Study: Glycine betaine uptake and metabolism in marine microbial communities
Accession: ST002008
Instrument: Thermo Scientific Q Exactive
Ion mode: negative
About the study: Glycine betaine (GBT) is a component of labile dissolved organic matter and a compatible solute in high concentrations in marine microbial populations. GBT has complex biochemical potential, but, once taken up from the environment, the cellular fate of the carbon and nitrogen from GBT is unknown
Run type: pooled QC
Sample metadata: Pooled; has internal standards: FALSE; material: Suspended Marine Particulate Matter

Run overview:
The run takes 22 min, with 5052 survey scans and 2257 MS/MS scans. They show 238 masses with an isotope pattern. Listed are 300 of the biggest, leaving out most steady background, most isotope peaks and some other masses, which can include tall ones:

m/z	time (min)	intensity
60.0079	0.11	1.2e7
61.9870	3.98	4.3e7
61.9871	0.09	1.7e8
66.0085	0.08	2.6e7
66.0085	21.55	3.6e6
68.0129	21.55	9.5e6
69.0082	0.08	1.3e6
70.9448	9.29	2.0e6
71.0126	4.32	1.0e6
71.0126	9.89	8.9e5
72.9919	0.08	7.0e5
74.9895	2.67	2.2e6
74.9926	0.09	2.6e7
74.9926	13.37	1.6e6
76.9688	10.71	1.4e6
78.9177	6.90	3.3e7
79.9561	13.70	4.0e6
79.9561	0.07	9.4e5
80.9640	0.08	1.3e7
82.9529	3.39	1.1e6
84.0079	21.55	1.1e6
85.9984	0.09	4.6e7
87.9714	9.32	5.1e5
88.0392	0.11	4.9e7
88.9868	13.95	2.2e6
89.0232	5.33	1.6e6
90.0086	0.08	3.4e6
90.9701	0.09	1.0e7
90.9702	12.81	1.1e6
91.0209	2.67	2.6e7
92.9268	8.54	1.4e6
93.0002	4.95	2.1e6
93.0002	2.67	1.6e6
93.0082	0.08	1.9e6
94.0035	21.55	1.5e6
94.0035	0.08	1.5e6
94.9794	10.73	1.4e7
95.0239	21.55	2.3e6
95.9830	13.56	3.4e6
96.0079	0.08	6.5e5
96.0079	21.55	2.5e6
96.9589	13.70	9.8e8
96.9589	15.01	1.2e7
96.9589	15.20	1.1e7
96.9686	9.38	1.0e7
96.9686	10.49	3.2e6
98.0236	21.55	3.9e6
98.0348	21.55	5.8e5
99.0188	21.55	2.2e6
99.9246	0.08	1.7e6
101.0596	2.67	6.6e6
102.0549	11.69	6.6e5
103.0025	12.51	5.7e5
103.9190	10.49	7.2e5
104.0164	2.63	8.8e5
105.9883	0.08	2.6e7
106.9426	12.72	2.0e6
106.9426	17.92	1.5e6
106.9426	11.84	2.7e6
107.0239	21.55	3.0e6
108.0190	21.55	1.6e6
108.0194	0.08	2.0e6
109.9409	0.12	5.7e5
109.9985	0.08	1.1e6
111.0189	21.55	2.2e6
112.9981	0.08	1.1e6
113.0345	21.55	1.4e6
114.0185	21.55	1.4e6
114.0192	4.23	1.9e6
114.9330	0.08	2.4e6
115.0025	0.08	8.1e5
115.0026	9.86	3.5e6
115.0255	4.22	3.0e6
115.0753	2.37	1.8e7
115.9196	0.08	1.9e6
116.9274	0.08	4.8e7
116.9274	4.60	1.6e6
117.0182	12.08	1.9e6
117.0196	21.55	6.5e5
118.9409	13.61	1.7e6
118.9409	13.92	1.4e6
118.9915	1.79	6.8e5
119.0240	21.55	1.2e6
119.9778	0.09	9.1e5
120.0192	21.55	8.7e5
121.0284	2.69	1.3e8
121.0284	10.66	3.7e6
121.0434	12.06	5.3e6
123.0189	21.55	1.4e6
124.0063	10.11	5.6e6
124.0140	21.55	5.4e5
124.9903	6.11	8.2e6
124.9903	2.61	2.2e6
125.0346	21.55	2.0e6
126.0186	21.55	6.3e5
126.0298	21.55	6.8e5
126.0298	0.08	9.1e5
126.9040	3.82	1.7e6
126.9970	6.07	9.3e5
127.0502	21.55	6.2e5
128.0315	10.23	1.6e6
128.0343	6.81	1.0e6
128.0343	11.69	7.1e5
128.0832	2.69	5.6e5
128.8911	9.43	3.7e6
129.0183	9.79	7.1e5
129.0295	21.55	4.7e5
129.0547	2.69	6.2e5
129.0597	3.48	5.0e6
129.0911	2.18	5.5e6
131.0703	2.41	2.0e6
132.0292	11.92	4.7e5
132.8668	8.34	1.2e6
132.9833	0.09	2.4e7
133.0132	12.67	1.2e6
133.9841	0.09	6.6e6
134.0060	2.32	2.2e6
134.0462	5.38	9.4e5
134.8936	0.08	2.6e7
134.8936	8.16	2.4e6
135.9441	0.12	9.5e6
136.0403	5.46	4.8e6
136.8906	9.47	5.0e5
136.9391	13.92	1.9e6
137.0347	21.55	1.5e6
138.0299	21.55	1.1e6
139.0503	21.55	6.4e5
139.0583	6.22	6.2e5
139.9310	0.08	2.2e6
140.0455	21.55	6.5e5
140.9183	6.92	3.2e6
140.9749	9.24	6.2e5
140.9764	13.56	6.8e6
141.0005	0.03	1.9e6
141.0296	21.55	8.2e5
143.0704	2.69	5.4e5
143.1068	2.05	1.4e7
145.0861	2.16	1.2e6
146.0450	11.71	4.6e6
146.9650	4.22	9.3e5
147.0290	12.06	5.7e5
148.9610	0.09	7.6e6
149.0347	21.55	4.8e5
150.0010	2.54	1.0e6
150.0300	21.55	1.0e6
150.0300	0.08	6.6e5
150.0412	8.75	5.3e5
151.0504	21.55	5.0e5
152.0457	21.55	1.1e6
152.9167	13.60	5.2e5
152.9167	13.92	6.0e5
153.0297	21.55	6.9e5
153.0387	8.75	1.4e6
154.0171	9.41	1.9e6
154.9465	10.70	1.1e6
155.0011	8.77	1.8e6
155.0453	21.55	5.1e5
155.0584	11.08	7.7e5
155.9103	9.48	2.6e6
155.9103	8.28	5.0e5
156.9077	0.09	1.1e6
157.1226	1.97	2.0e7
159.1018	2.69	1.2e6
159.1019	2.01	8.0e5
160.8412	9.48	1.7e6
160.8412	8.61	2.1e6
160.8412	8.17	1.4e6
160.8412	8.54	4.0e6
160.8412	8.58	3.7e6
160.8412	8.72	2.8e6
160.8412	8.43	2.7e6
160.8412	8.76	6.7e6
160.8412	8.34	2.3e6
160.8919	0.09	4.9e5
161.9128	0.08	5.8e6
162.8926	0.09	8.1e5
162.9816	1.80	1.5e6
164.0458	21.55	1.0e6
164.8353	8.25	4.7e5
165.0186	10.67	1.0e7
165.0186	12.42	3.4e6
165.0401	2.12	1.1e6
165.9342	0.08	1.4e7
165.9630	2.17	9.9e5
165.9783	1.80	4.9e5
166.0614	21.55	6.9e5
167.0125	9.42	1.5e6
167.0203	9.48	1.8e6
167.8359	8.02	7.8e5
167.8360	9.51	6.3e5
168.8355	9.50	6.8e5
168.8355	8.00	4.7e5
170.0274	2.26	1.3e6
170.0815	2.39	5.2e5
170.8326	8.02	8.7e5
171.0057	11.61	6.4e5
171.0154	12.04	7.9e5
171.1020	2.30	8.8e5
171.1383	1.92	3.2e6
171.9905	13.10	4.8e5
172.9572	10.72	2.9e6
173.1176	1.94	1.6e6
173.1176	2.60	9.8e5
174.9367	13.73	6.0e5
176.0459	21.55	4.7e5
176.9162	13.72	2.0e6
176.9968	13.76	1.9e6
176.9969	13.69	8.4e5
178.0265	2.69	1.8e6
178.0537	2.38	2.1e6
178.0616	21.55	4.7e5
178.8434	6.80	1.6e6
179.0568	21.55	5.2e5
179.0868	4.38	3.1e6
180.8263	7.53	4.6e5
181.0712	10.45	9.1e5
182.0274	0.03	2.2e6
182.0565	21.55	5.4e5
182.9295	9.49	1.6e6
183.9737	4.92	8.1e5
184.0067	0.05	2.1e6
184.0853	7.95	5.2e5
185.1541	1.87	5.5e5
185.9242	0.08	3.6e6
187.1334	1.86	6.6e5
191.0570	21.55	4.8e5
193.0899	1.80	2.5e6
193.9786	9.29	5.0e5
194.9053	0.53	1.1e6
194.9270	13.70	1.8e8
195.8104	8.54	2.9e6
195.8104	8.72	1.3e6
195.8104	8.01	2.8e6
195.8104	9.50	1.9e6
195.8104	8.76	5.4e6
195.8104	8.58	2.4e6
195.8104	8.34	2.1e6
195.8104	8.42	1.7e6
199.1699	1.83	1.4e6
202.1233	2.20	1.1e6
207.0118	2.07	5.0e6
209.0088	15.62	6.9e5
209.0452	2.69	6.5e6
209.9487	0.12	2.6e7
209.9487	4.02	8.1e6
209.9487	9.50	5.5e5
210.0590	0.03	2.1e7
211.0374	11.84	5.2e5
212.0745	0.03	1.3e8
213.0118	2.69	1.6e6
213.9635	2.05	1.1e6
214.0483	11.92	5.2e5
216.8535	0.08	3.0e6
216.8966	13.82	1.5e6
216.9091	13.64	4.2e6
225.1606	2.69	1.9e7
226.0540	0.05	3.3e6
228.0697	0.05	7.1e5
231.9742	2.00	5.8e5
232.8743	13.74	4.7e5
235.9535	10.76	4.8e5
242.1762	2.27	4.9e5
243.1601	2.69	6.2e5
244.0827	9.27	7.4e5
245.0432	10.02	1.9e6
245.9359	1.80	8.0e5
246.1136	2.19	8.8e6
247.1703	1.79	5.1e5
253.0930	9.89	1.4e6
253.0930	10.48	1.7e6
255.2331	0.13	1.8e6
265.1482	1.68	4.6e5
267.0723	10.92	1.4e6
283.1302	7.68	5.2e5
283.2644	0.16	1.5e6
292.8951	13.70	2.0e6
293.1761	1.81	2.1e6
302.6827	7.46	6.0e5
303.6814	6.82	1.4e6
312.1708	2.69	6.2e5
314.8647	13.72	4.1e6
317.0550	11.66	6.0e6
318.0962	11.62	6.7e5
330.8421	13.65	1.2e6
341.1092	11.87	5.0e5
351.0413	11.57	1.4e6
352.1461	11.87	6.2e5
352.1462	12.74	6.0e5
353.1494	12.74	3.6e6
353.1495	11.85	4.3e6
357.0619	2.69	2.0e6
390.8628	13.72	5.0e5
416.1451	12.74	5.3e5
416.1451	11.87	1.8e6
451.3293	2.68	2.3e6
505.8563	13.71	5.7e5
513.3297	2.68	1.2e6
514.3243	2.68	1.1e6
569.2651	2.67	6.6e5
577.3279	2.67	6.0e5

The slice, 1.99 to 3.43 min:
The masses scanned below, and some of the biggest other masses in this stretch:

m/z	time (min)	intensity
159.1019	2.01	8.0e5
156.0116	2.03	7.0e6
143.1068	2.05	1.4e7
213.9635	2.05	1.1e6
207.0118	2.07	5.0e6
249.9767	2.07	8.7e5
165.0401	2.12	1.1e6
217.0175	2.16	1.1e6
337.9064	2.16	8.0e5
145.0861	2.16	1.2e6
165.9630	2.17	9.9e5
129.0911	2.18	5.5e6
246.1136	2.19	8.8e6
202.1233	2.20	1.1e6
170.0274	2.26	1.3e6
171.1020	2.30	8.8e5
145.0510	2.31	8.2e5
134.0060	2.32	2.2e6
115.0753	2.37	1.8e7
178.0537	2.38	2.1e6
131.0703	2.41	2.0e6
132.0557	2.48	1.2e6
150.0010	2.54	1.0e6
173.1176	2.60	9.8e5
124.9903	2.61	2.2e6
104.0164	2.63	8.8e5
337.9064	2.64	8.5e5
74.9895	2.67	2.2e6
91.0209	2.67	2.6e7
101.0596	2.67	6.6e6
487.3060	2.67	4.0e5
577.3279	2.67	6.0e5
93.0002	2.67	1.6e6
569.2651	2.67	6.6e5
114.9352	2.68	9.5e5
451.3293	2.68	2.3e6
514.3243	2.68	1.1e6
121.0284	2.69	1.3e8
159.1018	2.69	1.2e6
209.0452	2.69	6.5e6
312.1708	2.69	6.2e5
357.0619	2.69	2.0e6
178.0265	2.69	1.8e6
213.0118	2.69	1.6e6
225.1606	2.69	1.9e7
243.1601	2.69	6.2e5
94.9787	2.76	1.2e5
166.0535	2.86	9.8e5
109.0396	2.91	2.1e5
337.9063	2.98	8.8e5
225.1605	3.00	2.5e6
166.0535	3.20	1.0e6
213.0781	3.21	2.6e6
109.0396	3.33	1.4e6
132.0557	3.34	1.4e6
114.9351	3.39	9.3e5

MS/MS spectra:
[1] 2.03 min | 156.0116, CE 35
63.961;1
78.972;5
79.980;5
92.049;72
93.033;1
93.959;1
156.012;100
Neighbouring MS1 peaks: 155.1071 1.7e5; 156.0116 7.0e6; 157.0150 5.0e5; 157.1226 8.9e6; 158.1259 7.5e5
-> Putatively Benzenesulfonamide (C6H7NO2S, [M-H]-): N=S(=O)(O)c1ccccc1.
Annotated peaks: 92.049 = C6H6N- loss of O2S; 93.033 = C6H5O- loss of HNOS; 156.012 = C6H6NO2S- precursor

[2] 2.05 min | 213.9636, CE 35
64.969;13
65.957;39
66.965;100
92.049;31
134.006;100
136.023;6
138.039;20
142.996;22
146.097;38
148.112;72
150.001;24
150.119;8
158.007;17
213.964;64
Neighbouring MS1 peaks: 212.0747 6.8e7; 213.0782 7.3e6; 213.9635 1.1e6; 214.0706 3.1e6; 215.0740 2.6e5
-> Mass differences fit SO3 to 134.006. No formula scored well. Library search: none. The spectrum may be mixed.

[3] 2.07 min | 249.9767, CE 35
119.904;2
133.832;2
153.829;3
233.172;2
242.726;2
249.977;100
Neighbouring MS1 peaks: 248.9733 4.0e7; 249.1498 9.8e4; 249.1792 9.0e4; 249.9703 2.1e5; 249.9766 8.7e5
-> Reads as inorganic or metal-containing ion. Estimated probability 0.65.

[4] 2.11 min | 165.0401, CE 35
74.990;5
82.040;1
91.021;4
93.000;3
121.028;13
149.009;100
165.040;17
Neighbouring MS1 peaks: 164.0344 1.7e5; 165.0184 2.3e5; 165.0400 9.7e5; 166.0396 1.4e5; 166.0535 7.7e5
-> Candidate ion formulas, none certain: C6H13OS2-, score 0.63. The first would be C6H14OS2 as [M-H]-. Assuming C6H13OS2-: assigned product ions: 149.009 C5H9OS2-, 74.990 C2H3OS-. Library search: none.

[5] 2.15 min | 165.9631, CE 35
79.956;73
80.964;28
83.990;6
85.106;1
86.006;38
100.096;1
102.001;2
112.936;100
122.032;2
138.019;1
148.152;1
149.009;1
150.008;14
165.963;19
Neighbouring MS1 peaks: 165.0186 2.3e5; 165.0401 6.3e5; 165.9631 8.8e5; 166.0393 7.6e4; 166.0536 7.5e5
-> Likely 1-cyano-2-sulfosulfanylethane, N#CCCSS(=O)(=O)O (C3H5NO3S2, [M-H]-). Estimated probability 0.70. Class: Organic sulfuric acids and derivatives.
Ranked candidates for C3H5NO3S2 [M-H]-: 1-cyano-2-sulfosulfanylethane, N#CCCSS(=O)(=O)O 0.70; none of these 0.30
Annotated peaks: 80.964 = HO3S- loss of C3H3NS; 83.990 = C3H2NS- loss of H2O3S; 86.006 = C3H4NS- loss of SO3; 112.936 = HO3S2- loss of C3H3N; 165.963 = C3H4NO3S2- precursor

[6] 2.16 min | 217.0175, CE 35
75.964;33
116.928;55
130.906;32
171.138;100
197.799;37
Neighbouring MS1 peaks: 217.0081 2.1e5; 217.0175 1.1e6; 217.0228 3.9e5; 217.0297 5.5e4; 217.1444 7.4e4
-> Reads as inorganic or metal-containing ion. Estimated probability 0.65.

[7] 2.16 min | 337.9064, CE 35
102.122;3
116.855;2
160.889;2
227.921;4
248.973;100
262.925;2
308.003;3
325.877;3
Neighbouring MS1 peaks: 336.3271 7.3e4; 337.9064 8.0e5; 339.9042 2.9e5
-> Reads as inorganic or metal-containing ion. Estimated probability 0.65.

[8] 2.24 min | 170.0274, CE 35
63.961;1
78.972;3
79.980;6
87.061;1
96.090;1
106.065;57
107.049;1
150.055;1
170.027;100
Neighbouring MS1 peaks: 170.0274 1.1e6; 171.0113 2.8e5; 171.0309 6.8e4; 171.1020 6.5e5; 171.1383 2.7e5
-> C7H8NO2S-; most likely C7H9NO2S as [M-H]-. No structure assigned. Estimated probability 0.99.
Ranked candidates for C7H9NO2S [M-H]-: p-Toluenesulfonamide, Cc1ccc(S(N)(=O)=O)cc1 0.21; none of these 0.79
Annotated peaks: 106.065 = C7H8N- loss of O2S; 170.027 = C7H8NO2S- precursor

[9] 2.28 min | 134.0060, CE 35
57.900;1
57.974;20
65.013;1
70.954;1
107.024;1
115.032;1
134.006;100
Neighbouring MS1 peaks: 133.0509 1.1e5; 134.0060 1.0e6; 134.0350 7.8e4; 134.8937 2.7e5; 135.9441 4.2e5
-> Best ion formula, uncertain: C7H4NS-. Estimated probability 0.66.
Ranked candidates for C7H5NS [M-H]-: Phenyl isothiocyanate, S=C=Nc1ccccc1 0.18; none of these 0.82
Annotated peaks: 57.974 = CNS- loss of C6H4; 134.006 = C7H4NS- precursor

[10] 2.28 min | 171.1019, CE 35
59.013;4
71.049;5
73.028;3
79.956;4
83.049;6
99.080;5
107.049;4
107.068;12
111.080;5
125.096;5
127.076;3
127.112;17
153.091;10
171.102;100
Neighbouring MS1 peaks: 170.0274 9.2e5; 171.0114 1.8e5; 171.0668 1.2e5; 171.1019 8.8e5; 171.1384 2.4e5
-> Composition C9H15O3-; not identified further. Estimated probability 1.00.
Annotated peaks: 59.013 = C2H3O2- loss of C7H12O; 71.049 = C4H7O- loss of C5H8O2; 73.028 = C3H5O2- loss of C6H10O; 83.049 = C5H7O- loss of C4H8O2; 99.080 = C6H11O- loss of C3H4O2; 107.049 = C7H7O-; 111.080 = C7H11O- loss of C2H4O2; 125.096 = C8H13O- loss of CH2O2; 127.076 = C7H11O2- loss of C2H4O; 127.112 = C8H15O- loss of CO2; 171.102 = C9H15O3- precursor

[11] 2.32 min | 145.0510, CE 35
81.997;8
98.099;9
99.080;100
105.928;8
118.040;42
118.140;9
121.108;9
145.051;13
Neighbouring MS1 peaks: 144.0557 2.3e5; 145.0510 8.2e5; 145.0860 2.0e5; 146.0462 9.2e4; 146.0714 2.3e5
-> Mass differences fit HCN to 118.040. No formula scored well. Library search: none.

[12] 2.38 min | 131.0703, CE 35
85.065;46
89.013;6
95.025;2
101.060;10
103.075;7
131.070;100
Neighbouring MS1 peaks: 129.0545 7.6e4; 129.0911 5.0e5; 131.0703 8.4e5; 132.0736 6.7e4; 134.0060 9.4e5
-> Composition C6H11O3-; not identified further. Estimated probability 1.00.
Annotated peaks: 85.065 = C5H9O- loss of CH2O2; 101.060 = C5H9O2- loss of CH2O; 103.075 = C5H11O2- loss of CO; 131.070 = C6H11O3- precursor

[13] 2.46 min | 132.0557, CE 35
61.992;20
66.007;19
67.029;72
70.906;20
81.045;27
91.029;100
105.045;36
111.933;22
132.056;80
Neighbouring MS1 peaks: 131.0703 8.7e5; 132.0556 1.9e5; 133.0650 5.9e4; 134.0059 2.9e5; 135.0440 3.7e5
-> Mass differences fit HCN to 105.045. Candidate ion formulas, none certain: C7H6N3-, score 0.73. The first would be C7H7N3 as [M-H]-. Assuming C7H6N3-: assigned ions: 105.045 C6H5N2-, 91.029 C5H3N2-, 67.029 C3H3N2-. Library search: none.

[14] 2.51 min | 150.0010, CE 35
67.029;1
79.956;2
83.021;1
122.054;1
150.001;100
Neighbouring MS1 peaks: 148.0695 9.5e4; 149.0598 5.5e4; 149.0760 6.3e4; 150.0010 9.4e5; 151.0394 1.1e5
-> Best ion formula, uncertain: C7H4NOS-.

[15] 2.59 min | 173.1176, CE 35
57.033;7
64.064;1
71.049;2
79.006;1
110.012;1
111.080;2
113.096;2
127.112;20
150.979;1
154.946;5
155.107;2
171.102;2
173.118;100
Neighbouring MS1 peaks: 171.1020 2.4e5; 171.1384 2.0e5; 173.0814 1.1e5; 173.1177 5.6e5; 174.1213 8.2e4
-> Composition C9H17O3-; not identified further. Estimated probability 0.98.
Annotated peaks: 57.033 = C3H5O- loss of C6H12O2; 71.049 = C4H7O- loss of C5H10O2; 111.080 = C7H11O- loss of C2H6O2; 113.096 = C7H13O- loss of C2H4O2; 127.112 = C8H15O- loss of CH2O2; 173.118 = C9H17O3- precursor

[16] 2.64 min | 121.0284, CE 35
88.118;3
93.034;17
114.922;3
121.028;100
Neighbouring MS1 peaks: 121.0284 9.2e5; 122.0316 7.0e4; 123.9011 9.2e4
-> Best ion formula, uncertain: C7H5O2-. May be an in-source fragment. Estimated probability 0.54.
Annotated peaks: 93.034 = C6H5O- loss of CO; 121.028 = C7H5O2- precursor

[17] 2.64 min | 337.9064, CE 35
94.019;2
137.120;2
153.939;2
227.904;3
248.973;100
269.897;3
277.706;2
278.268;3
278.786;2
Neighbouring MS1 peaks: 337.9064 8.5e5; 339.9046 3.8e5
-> Reads as inorganic or metal-containing ion. Estimated probability 0.65.

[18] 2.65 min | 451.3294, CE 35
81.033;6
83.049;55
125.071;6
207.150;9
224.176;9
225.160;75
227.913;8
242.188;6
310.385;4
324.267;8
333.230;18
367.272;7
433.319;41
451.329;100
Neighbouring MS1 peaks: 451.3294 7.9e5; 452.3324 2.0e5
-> The ion at 225.160 would be the monomer if this is a proton-bound dimer. No formula scored well. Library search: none.

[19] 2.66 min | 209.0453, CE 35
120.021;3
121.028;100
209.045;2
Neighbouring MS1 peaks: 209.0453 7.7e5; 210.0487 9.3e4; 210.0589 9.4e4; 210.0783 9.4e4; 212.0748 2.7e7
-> [M-H]- of C10H10O5; best candidate, uncertain: 4-[(2-hydroxyethoxy)carbonyl]benzoic acid, O=C(O)c1ccc(C(=O)OCCO)cc1. Estimated probability 0.51.
Ranked candidates for C10H10O5 [M-H]-: 4-[(2-hydroxyethoxy)carbonyl]benzoic acid, O=C(O)c1ccc(C(=O)OCCO)cc1 0.51; none of these 0.49
Annotated peaks: 121.028 = C7H5O2- loss of C3H4O3; 209.045 = C10H9O5- precursor

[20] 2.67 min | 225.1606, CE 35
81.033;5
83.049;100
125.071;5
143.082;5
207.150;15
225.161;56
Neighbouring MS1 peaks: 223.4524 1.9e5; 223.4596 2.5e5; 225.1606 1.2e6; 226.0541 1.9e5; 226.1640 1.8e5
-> Mass differences fit H2O to 207.150. No formula scored well. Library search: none.

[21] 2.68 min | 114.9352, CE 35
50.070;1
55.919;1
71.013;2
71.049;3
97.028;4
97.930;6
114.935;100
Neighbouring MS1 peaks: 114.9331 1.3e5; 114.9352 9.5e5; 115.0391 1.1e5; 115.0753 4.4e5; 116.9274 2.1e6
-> No formula scored well. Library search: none.

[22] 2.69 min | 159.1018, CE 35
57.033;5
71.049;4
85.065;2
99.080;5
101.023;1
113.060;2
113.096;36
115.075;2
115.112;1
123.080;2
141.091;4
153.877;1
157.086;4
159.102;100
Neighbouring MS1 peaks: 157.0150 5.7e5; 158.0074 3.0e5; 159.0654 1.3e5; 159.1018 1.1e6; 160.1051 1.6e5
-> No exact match. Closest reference: 5-hydroxydecanoic acid, CCCCCC(O)CCCC(=O)O ([M-H]- 187.1340), shifted by -28.0313 (-C2H4). 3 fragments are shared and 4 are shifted. So [M-H]- of C8H16O3. Likely change: C2H4 fewer (chain two carbons shorter). The link is tentative.
Annotated peaks: 57.033 = C3H5O- loss of C5H10O2; 71.049 = C4H7O- loss of C4H8O2; 85.065 = C5H9O- loss of C3H6O2; 99.080 = C6H11O- loss of C2H4O2; 113.096 = C7H13O- loss of CH2O2; 141.091 = C8H13O2- loss of H2O; 159.102 = C8H15O3- precursor

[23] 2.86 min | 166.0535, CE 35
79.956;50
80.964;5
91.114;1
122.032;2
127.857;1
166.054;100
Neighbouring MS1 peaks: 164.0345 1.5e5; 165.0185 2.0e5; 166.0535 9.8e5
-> Candidate ion formulas, none certain: C5H12NO3S-, score 0.71. The first would be C5H13NO3S as [M-H]-. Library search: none.

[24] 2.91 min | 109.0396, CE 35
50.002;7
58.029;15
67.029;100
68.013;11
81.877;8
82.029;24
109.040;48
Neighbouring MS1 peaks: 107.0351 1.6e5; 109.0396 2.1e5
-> Mass differences fit HCN to 82.029, C2H2O to 67.029. No formula scored well. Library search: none.

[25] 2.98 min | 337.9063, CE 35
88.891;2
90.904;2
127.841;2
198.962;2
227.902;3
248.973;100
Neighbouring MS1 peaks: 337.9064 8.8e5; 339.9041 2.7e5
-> Reads as inorganic or metal-containing ion. Estimated probability 0.65.

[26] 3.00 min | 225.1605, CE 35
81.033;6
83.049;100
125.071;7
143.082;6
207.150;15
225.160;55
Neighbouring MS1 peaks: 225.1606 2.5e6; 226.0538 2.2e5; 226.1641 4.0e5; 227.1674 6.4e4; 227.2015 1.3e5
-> Mass differences fit H2O to 207.150. No formula scored well. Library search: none.

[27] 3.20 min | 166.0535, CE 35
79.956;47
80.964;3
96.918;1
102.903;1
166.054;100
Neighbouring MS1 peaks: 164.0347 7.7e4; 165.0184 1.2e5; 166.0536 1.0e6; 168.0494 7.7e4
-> C5H12NO3S-; most likely C5H13NO3S as [M-H]-. No structure assigned. Estimated probability 0.89.
Ranked candidates for C5H13NO3S [M-H]-: 5-aminopentane-1-sulfonic acid, NCCCCCS(=O)(=O)O 0.25; 2-(propylamino)ethanesulfonic acid, CCCNCCS(=O)(=O)O 0.05; none of these 0.70
Annotated peaks: 80.964 = HO3S- loss of C5H11N; 166.054 = C5H12NO3S- precursor

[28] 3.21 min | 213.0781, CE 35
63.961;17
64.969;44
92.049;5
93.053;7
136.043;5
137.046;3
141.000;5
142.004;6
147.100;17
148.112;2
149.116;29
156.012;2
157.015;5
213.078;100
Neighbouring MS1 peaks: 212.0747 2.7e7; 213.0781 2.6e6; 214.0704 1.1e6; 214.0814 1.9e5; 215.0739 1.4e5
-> Mass differences fit C4H8 to 157.015. No formula scored well. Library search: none.

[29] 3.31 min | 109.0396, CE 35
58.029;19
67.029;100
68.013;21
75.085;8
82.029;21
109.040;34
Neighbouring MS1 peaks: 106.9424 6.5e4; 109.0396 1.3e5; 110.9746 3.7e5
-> Mass differences fit HCN to 82.029, C2H2O to 67.029. No formula scored well. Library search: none.

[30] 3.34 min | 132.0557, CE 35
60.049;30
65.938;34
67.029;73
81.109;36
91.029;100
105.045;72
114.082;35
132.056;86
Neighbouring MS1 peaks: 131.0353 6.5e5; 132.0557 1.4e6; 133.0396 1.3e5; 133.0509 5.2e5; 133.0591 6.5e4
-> C7H6N3-; most likely C7H7N3 as [M-H]-. No structure assigned. Estimated probability 0.94.
Ranked candidates for C7H7N3 [M-H]-: 4-(1H-imidazol-5-yl)but-3-enenitrile, N#CCC=Cc1cnc[nH]1 0.05; 3-(cyanomethyl)pentanedinitrile, N#CCC(CC#N)CC#N 0.05; 1-(1H-pyrrol-2-yl)imidazole, c1c[nH]c(-n2ccnc2)c1 0.04; none of these 0.86
Annotated peaks: 67.029 = C3H3N2- loss of C4H3N; 91.029 = C5H3N2- loss of C2H3N; 105.045 = C6H5N2- loss of HCN; 132.056 = C7H6N3- precursor

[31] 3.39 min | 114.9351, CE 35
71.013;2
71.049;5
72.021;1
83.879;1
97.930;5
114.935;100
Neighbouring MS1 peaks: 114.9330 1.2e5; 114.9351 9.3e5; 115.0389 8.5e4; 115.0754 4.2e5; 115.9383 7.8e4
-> No formula scored well. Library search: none.

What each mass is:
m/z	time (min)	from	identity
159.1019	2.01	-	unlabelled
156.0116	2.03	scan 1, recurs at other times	putatively Benzenesulfonamide, C6H7NO2S [M-H]- (perhaps background, or a peak's tail)
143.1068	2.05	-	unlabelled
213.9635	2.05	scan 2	unlabelled
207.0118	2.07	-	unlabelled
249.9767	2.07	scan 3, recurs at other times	probably an inorganic or metal-containing ion (perhaps background, or a peak's tail)
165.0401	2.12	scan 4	unlabelled
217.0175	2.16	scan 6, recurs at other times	probably an inorganic or metal-containing ion (perhaps background, or a peak's tail)
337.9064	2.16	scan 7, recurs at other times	probably an inorganic or metal-containing ion (perhaps background, or a peak's tail)
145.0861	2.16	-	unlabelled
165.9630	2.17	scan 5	likely 1-cyano-2-sulfosulfanylethane, C3H5NO3S2 [M-H]-
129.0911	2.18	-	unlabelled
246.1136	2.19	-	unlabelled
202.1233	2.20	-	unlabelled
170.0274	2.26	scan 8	probably C7H9NO2S [M-H]-
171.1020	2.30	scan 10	C9H15O3-
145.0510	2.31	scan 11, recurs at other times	unlabelled (perhaps background, or a peak's tail)
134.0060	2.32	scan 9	tentatively C7H4NS-
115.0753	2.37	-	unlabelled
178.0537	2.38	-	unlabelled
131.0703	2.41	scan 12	C6H11O3-
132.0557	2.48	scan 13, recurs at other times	unlabelled (perhaps background, or a peak's tail)
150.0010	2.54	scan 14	tentatively C7H4NOS-
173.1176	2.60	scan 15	C9H17O3-
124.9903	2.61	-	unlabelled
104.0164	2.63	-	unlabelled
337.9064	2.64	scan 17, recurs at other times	probably an inorganic or metal-containing ion (perhaps background, or a peak's tail)
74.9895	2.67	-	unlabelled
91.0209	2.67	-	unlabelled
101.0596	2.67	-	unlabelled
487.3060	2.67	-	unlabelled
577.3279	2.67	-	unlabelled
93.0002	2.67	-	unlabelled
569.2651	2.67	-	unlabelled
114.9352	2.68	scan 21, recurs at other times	unlabelled (perhaps background, or a peak's tail)
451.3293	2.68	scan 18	unlabelled
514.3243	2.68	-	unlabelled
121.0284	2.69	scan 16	tentatively C7H5O2-
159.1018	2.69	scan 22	probably C8H16O3 [M-H]-
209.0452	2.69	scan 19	tentatively 4-[(2-hydroxyethoxy)carbonyl]benzoic acid, C10H10O5 [M-H]-, usually a lab contaminant
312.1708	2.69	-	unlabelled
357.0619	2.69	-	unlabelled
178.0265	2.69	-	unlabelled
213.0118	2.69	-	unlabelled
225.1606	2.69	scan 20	unlabelled
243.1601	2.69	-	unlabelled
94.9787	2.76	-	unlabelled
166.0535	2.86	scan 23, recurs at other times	unlabelled (perhaps background, or a peak's tail)
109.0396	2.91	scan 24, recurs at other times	unlabelled (perhaps background, or a peak's tail)
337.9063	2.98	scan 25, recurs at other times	probably an inorganic or metal-containing ion (perhaps background, or a peak's tail)
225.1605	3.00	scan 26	unlabelled
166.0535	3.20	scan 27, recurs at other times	probably C5H13NO3S [M-H]- (perhaps background, or a peak's tail)
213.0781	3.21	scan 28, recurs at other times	unlabelled (perhaps background, or a peak's tail)
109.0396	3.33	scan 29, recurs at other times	unlabelled (perhaps background, or a peak's tail)
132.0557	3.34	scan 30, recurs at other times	probably C7H7N3 [M-H]- (perhaps background, or a peak's tail)
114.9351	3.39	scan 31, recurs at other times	unlabelled (perhaps background, or a peak's tail)